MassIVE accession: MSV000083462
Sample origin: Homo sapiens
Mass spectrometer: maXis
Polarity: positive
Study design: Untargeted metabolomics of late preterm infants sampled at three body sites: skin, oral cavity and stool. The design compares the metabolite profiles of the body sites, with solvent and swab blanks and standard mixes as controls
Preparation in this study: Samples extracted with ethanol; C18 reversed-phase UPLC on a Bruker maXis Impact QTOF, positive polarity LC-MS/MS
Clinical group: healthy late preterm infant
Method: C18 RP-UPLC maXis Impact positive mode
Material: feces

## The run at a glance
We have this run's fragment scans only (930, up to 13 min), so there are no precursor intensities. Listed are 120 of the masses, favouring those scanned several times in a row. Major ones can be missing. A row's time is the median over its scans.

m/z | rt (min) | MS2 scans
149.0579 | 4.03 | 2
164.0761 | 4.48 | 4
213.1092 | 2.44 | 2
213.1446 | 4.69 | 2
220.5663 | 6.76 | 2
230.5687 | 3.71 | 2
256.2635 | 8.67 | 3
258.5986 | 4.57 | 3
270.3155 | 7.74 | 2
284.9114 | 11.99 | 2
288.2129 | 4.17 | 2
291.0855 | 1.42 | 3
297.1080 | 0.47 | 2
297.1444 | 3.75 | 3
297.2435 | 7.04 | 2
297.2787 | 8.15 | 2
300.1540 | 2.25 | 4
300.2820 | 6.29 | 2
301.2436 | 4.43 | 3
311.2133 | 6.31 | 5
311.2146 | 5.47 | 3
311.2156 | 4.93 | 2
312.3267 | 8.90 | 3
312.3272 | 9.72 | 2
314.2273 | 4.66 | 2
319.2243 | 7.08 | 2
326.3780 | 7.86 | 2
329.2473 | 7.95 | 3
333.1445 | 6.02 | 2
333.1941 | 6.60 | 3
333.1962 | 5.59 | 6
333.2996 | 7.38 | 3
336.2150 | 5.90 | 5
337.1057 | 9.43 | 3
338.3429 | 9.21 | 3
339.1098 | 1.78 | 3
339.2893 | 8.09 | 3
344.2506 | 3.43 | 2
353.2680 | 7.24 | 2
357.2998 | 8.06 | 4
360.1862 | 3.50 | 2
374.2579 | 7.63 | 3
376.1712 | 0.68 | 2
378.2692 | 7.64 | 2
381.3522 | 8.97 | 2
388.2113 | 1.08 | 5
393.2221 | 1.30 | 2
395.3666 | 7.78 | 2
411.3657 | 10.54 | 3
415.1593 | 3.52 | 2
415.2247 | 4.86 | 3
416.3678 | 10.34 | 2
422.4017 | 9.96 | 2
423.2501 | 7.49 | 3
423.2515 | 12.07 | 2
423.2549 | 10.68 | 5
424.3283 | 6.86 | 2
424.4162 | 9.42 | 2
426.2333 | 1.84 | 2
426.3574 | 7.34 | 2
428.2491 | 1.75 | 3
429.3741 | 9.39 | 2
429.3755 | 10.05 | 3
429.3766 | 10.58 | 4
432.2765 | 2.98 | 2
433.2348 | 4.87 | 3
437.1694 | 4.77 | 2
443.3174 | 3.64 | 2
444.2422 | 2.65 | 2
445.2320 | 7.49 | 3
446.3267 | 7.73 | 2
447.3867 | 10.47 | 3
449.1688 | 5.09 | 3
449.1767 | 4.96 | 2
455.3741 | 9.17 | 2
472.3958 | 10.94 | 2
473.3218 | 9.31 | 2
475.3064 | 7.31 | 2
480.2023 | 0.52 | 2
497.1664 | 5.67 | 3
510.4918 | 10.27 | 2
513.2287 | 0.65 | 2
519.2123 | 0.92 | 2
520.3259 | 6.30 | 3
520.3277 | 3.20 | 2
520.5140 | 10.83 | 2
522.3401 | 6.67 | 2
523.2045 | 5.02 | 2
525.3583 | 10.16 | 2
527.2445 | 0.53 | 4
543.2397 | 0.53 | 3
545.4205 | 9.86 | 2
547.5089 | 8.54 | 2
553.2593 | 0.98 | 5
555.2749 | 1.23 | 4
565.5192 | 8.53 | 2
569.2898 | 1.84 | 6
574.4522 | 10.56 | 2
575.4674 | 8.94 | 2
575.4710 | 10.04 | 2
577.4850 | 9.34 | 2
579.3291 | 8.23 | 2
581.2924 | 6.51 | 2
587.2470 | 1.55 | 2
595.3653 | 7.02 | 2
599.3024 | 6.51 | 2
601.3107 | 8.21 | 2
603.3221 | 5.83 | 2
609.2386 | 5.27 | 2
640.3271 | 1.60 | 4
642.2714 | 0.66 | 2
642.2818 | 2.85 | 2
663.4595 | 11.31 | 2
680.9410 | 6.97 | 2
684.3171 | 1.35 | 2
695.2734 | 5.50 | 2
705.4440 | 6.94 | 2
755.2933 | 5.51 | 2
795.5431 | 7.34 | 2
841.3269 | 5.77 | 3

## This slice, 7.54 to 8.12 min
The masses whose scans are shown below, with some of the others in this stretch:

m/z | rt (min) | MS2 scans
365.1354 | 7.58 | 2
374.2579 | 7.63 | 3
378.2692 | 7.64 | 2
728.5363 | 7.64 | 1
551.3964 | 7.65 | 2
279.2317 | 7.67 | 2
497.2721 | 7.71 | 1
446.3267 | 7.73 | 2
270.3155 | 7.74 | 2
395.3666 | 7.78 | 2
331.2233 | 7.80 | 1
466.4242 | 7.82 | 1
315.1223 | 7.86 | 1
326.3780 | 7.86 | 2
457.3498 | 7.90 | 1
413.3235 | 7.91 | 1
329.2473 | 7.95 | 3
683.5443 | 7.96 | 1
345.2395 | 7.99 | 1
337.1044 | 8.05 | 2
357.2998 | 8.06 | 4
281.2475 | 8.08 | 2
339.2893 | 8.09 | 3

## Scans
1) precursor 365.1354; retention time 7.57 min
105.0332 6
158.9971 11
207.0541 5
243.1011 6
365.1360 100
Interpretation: Ion formula probably C20H22NaO5+. This scan alone may not settle the call.

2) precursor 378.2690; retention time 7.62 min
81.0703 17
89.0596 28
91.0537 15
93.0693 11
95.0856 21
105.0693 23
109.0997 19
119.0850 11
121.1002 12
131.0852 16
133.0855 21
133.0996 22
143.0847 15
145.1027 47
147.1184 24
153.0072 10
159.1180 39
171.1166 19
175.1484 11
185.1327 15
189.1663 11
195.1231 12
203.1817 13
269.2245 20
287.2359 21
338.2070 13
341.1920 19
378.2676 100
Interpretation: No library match. No formula scored well. Small ions: 171.1166 C13H15+, 159.1180 C12H15+, 131.0852 C10H11+, 119.0850 C9H11+, 105.0693 C8H9+, 95.0856 C7H11+, 93.0693 C7H9+, 91.0537 C7H7+, 89.0596 C4H9O2+, 81.0703 C6H9+. Commonly read as 91.0537 (benzyl or tropylium), 89.0596 (polyethylene glycol unit), though other structures fit.

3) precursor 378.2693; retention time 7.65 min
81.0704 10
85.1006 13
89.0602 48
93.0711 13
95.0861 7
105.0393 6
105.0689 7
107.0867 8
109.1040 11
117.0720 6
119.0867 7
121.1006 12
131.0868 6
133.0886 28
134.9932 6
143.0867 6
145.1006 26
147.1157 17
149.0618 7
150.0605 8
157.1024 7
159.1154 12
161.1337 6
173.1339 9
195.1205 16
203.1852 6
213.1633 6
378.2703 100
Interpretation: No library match. No formula scored well. Small ions: 145.1006 C11H13+, 143.0867 C11H11+, 121.1006 C9H13+, 95.0861 C7H11+, 89.0602 C4H9O2+, 85.1006 C6H13+, 81.0704 C6H9+. Commonly read as 89.0602 (polyethylene glycol unit), though other structures fit.

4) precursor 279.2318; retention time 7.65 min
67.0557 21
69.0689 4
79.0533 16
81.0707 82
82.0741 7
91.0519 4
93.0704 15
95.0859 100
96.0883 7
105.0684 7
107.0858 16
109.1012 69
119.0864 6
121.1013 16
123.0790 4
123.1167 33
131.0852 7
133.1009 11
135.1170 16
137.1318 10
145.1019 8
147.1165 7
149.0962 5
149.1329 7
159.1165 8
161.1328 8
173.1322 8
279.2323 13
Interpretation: Lipid FA 18:3 (C18H30O2, [M+H]+), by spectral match. The chain is known only by its carbons and double bonds. (fatty acid).
Fragment ions:
  279.2323 precursor
  161.1328 C12H17+
  149.1329 C11H17+
  149.0962 C10H13O+
  147.1165 C11H15+
  145.1019 C11H13+
  137.1318 C10H17+
  135.1170 C10H15+
  133.1009 C10H13+
  131.0852 C10H11+
  123.1167 C9H15+
  121.1013 C9H13+
  119.0864 C9H11+
  109.1012 C8H13+
  107.0858 C8H11+
  95.0859 C7H11+
  93.0704 C7H9+
  81.0707 C6H9+
  79.0533 C6H7+
  69.0689 C5H9+

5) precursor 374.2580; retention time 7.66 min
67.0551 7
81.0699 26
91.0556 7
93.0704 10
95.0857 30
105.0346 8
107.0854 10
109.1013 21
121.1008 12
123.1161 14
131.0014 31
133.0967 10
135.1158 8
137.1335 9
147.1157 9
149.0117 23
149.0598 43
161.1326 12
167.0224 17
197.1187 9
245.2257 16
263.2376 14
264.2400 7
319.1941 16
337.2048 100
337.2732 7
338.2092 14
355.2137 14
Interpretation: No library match. No formula scored well. Small ions: 161.1326 C12H17+, 137.1335 C10H17+, 133.0967 C5H13N2O2+, 123.1161 C9H15+, 121.1008 C9H13+, 109.1013 C8H13+, 107.0854 C8H11+, 95.0857 C7H11+, 93.0704 C7H9+, 81.0699 C6H9+, 67.0551 C5H7+.

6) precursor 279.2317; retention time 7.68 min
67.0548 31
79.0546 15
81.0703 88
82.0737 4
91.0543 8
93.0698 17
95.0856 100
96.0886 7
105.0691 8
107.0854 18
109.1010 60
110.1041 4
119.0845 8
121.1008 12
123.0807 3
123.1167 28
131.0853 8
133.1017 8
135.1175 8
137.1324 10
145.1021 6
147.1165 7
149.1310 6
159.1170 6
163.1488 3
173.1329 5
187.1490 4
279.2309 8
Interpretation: C18H30O2, seen as [M+H]+: FA 18:3. Class: fatty acid.
Fragment ions:
  279.2309 precursor
  163.1488 C12H19+
  147.1165 C11H15+
  145.1021 C11H13+
  137.1324 C10H17+
  135.1175 C10H15+
  133.1017 C10H13+
  131.0853 C10H11+
  123.1167 C9H15+
  123.0807 C8H11O+
  121.1008 C9H13+
  119.0845 C9H11+
  109.1010 C8H13+
  107.0854 C8H11+
  105.0691 C8H9+
  95.0856 C7H11+
  93.0698 C7H9+
  91.0543 C7H7+
  81.0703 C6H9+
  79.0546 C6H7+
  67.0548 C5H7+

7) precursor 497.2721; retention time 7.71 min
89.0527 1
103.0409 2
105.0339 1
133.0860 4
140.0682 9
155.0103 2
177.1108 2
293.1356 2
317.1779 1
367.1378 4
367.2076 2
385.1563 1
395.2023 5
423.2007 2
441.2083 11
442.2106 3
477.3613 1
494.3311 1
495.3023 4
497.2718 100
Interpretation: Ion formula probably C24H42NaO9+. This scan alone may not settle the call.
Fragment ions:
  497.2718 precursor
  441.2083 C20H34NaO9+ (C4H8 lost)
  423.2007 C20H32NaO8+ (C4H10O lost)
  395.2023 C19H32NaO7+
  367.2076 C18H32NaO6+
  367.1378 C16H24NaO8+
  293.1356 C14H22NaO5+
  133.0860 C6H13O3+
  105.0339 C7H5O+

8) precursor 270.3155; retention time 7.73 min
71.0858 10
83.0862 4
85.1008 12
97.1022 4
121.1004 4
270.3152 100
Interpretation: Ion formula C18H40N+; adduct and structure open. Likely class: Organonitrogen compounds.
Fragment ions:
  270.3152 precursor
  97.1022 C7H13+
  85.1008 C6H13+
  83.0862 C6H11+
  71.0858 C5H11+

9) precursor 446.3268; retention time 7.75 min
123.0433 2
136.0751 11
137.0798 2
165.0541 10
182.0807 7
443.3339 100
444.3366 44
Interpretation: Ion formula C27H44NO4+; adduct and structure open. Some main peaks are unassigned, so the spectrum may be mixed.

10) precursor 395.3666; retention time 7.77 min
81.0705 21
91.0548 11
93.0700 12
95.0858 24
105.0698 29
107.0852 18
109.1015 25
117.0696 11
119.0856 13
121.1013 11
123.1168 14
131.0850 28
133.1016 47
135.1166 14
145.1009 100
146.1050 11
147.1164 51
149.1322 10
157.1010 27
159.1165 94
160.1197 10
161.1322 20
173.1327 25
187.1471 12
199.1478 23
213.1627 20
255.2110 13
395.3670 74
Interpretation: Ion formula probably C29H47+. Likely class: Steroids and steroid derivatives.
Fragment ions:
  395.3670 precursor
  255.2110 C19H27+
  213.1627 C16H21+
  199.1478 C15H19+
  187.1471 C14H19+
  173.1327 C13H17+
  161.1322 C12H17+
  159.1165 C12H15+
  157.1010 C12H13+
  149.1322 C11H17+
  147.1164 C11H15+
  145.1009 C11H13+
  135.1166 C10H15+
  133.1016 C10H13+
  131.0850 C10H11+
  123.1168 C9H15+
  121.1013 C9H13+
  119.0856 C9H11+
  117.0696 C9H9+
  109.1015 C8H13+
  107.0852 C8H11+
  105.0698 C8H9+
  95.0858 C7H11+
  93.0700 C7H9+
  91.0548 C7H7+
  81.0705 C6H9+
Chance of each structure:
  Ikshusterol, CCC(CCC(C)C1CCC2C3C(O)C=C4CC(O)CCC4(C)C3CCC12C)C(C)C as [M+H-2H2O]+ 0.19
  Stigmast-4-ene-3,6-diol, CCC(CCC(C)C1CCC2C3CC(O)C4=CC(O)CCC4(C)C3CCC12C)C(C)C as [M+H-2H2O]+ 0.04
  CCC(CCC(C)C1CCC2C3C=CC4=CC=CCC4(C)C3CCC12C)C(C)C as [M+H]+ 0.04
  other 0.73

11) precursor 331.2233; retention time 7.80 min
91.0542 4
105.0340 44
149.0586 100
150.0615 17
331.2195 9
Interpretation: Ion formula probably C19H32NaO3+. Another ion of the same compound would help confirm this.

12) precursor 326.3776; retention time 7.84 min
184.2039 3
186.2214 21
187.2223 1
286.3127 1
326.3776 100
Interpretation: Didecyl-dimethylammonium, CCCCCCCCCC[N+](C)(C)CCCCCCCCCC or a close isomer (C22H48N, [M]+). Likely class: Organonitrogen compounds.
Fragment ions:
  326.3776 precursor
  186.2214 C12H28N+

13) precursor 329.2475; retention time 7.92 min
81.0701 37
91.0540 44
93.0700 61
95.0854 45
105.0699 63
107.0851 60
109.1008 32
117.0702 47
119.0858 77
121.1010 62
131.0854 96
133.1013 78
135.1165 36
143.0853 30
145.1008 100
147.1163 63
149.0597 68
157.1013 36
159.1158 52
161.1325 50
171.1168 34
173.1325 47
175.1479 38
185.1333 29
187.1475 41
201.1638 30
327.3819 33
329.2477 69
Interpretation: Ion formula C22H33O2+; adduct and structure open. Likely class: Fatty Acyls.
Fragment ions:
  329.2477 precursor
  201.1638 C15H21+
  187.1475 C14H19+
  185.1333 C14H17+
  175.1479 C13H19+
  173.1325 C13H17+
  171.1168 C13H15+
  161.1325 C12H17+
  159.1158 C12H15+
  157.1013 C12H13+
  149.0597 C9H9O2+
  147.1163 C11H15+
  145.1008 C11H13+
  143.0853 C11H11+
  135.1165 C10H15+
  133.1013 C10H13+
  131.0854 C10H11+
  121.1010 C9H13+
  119.0858 C9H11+
  117.0702 C9H9+
  109.1008 C8H13+
  107.0851 C8H11+
  105.0699 C8H9+
  95.0854 C7H11+
  93.0700 C7H9+
  91.0540 C7H7+
  81.0701 C6H9+

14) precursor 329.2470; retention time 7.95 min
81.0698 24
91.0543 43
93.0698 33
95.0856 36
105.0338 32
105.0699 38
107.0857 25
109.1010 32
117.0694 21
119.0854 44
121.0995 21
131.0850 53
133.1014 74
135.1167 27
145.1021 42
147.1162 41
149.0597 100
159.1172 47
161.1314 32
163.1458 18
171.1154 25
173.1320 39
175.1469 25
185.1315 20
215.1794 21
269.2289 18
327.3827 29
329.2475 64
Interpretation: Ion formula C22H33O2+; adduct and structure open.
Fragment ions:
  329.2475 precursor
  215.1794 C16H23+
  185.1315 C14H17+
  173.1320 C13H17+
  161.1314 C12H17+
  159.1172 C12H15+
  149.0597 C9H9O2+
  147.1162 C11H15+
  145.1021 C11H13+
  135.1167 C10H15+
  133.1014 C10H13+
  131.0850 C10H11+
  119.0854 C9H11+
  117.0694 C9H9+
  109.1010 C8H13+
  107.0857 C8H11+
  105.0699 C8H9+
  105.0338 C7H5O+
  95.0856 C7H11+
  93.0698 C7H9+
  91.0543 C7H7+
  81.0698 C6H9+

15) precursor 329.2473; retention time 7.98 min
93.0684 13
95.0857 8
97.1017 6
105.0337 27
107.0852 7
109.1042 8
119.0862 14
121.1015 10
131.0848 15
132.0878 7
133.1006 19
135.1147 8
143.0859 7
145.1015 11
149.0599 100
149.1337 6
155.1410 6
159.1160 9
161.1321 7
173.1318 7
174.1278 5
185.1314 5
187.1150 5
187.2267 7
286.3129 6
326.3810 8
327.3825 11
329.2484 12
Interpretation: Likely formula C22H32O2 ([M+H]+, ion C22H33O2+). This scan alone may not settle the call.
Fragment ions:
  329.2484 precursor
  185.1314 C14H17+
  173.1318 C13H17+
  161.1321 C12H17+
  159.1160 C12H15+
  149.0599 C9H9O2+
  145.1015 C11H13+
  143.0859 C11H11+
  133.1006 C10H13+
  131.0848 C10H11+
  121.1015 C9H13+
  119.0862 C9H11+
  107.0852 C8H11+
  105.0337 C7H5O+
  97.1017 C7H13+
  95.0857 C7H11+

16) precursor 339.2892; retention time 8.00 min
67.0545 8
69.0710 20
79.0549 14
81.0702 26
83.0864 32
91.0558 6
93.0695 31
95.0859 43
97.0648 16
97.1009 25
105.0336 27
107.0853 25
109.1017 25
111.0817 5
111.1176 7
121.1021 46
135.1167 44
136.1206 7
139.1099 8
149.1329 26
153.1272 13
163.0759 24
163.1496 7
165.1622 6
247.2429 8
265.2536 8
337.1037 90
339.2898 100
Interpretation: Ion formula probably C21H39O3+.
Fragment ions:
  339.2898 precursor
  265.2536 C18H33O+ (C3H6O2 lost)
  247.2429 C18H31+ (C3H8O3 lost)
  153.1272 C10H17O+
  149.1329 C11H17+
  135.1167 C10H15+
  121.1021 C9H13+
  111.1176 C8H15+
  109.1017 C8H13+
  107.0853 C8H11+
  105.0336 C7H5O+
  97.1009 C7H13+
  97.0648 C6H9O+
  95.0859 C7H11+
  93.0695 C7H9+
  83.0864 C6H11+
  81.0702 C6H9+
  79.0549 C6H7+
  69.0710 C5H9+
  67.0545 C5H7+

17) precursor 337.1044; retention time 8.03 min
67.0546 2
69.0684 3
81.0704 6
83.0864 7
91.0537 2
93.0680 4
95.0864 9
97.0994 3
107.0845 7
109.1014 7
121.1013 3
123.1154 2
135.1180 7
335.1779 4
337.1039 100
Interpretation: Likely formula C18H18O5 ([M+Na]+, ion C18H18NaO5+).
Fragment ions:
  337.1039 precursor
  135.1180 C10H15+
  121.1013 C9H13+
  109.1014 C8H13+
  107.0845 C8H11+
  95.0864 C7H11+
  91.0537 C7H7+
  83.0864 C6H11+
  81.0704 C6H9+
  67.0546 C5H7+

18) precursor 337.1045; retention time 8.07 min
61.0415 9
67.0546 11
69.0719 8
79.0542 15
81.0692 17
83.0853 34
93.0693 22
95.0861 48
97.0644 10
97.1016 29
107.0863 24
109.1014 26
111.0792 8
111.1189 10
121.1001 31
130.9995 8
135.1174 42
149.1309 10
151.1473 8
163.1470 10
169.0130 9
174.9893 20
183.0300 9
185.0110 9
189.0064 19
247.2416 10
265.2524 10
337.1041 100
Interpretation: Ion formula probably C18H18NaO5+.
Fragment ions:
  337.1041 precursor
  183.0300 C8H7O5+
  169.0130 C7H5O5+
  135.1174 C10H15+
  121.1001 C9H13+
  109.1014 C8H13+
  107.0863 C8H11+
  97.1016 C7H13+
  97.0644 C6H9O+
  95.0861 C7H11+
  93.0693 C7H9+
  83.0853 C6H11+
  81.0692 C6H9+
  79.0542 C6H7+
  67.0546 C5H7+

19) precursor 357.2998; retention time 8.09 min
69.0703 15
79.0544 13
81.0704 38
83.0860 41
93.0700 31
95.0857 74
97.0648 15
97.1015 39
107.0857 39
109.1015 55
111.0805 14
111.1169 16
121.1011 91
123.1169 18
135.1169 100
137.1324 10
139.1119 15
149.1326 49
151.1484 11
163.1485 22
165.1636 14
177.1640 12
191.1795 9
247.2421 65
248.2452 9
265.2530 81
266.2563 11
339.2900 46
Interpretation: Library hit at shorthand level: MG 18:1 | C21H40O4 | [M+H]+. Belongs to monoacylglycerol.
Fragment ions:
  339.2900 C21H39O3+ (H2O lost)
  265.2530 C18H33O+ (C3H8O3 lost)
  247.2421 C18H31+
  191.1795 C14H23+
  177.1640 C13H21+
  165.1636 C12H21+
  163.1485 C12H19+
  151.1484 C11H19+
  149.1326 C11H17+
  139.1119 C9H15O+
  137.1324 C10H17+
  135.1169 C10H15+
  123.1169 C9H15+
  121.1011 C9H13+
  111.1169 C8H15+
  111.0805 C7H11O+
  109.1015 C8H13+
  107.0857 C8H11+
  97.1015 C7H13+
  97.0648 C6H9O+
  95.0857 C7H11+
  93.0700 C7H9+
  83.0860 C6H11+
  81.0704 C6H9+

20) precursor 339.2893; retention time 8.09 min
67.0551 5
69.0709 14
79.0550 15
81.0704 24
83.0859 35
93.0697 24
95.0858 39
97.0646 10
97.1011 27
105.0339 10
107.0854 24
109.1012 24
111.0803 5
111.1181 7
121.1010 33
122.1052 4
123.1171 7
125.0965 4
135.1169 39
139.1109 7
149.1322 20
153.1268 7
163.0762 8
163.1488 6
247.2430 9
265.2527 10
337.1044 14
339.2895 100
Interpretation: Comes out with scan 19, and together they fit one molecule, C21H40O4, as [M+H]+ there and [M+H-H2O]+ here. So this ion is probably C21H39O3+.
Fragment ions:
  339.2895 precursor
  265.2527 C18H33O+ (C3H6O2 lost)
  247.2430 C18H31+ (C3H8O3 lost)
  163.1488 C12H19+
  153.1268 C10H17O+
  149.1322 C11H17+
  139.1109 C9H15O+
  135.1169 C10H15+
  125.0965 C8H13O+
  123.1171 C9H15+
  121.1010 C9H13+
  111.0803 C7H11O+
  109.1012 C8H13+
  107.0854 C8H11+
  105.0339 C7H5O+
  97.1011 C7H13+
  97.0646 C6H9O+
  95.0858 C7H11+
  93.0697 C7H9+
  83.0859 C6H11+
  81.0704 C6H9+
  79.0550 C6H7+
  69.0709 C5H9+
  67.0551 C5H7+

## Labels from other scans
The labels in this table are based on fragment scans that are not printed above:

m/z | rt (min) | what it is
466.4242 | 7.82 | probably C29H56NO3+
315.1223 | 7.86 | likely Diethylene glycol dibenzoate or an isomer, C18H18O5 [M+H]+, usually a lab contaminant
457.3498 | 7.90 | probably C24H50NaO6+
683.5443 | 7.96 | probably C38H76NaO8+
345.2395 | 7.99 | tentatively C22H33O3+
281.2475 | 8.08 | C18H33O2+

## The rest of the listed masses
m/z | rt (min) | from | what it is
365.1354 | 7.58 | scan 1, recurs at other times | tentatively C20H22NaO5+ (perhaps background, or a peak's tail)
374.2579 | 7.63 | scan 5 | unknown
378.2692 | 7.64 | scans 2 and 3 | unknown
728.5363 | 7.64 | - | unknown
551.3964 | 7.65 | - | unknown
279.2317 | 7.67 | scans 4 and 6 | putatively FA 18:3, C18H30O2 [M+H]+
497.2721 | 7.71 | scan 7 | tentatively C24H42NaO9+
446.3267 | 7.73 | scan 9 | probably C27H44NO4+ (the spectrum may be mixed)
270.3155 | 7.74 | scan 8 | C18H40N+
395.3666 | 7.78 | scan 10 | tentatively C29H47+
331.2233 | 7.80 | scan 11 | tentatively C19H32NaO3+
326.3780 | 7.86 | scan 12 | Didecyl-dimethylammonium or an isomer, C22H48N [M]+, usually a lab contaminant
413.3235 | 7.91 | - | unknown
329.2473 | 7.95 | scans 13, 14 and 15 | probably C22H32O2 [M+H]+
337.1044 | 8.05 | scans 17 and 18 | probably C18H18O5 [M+Na]+
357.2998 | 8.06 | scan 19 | putatively MG 18:1, C21H40O4 [M+H]+
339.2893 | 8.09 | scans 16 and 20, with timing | probably [M+H-H2O]+ of the molecule that gives 357.2998 (putatively MG 18:1)

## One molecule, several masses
- At 8.06 min, 2 masses probably come from one molecule, putatively MG 18:1 (C21H40O4): 357.2998 [M+H]+ and 339.2893 [M+H-H2O]+.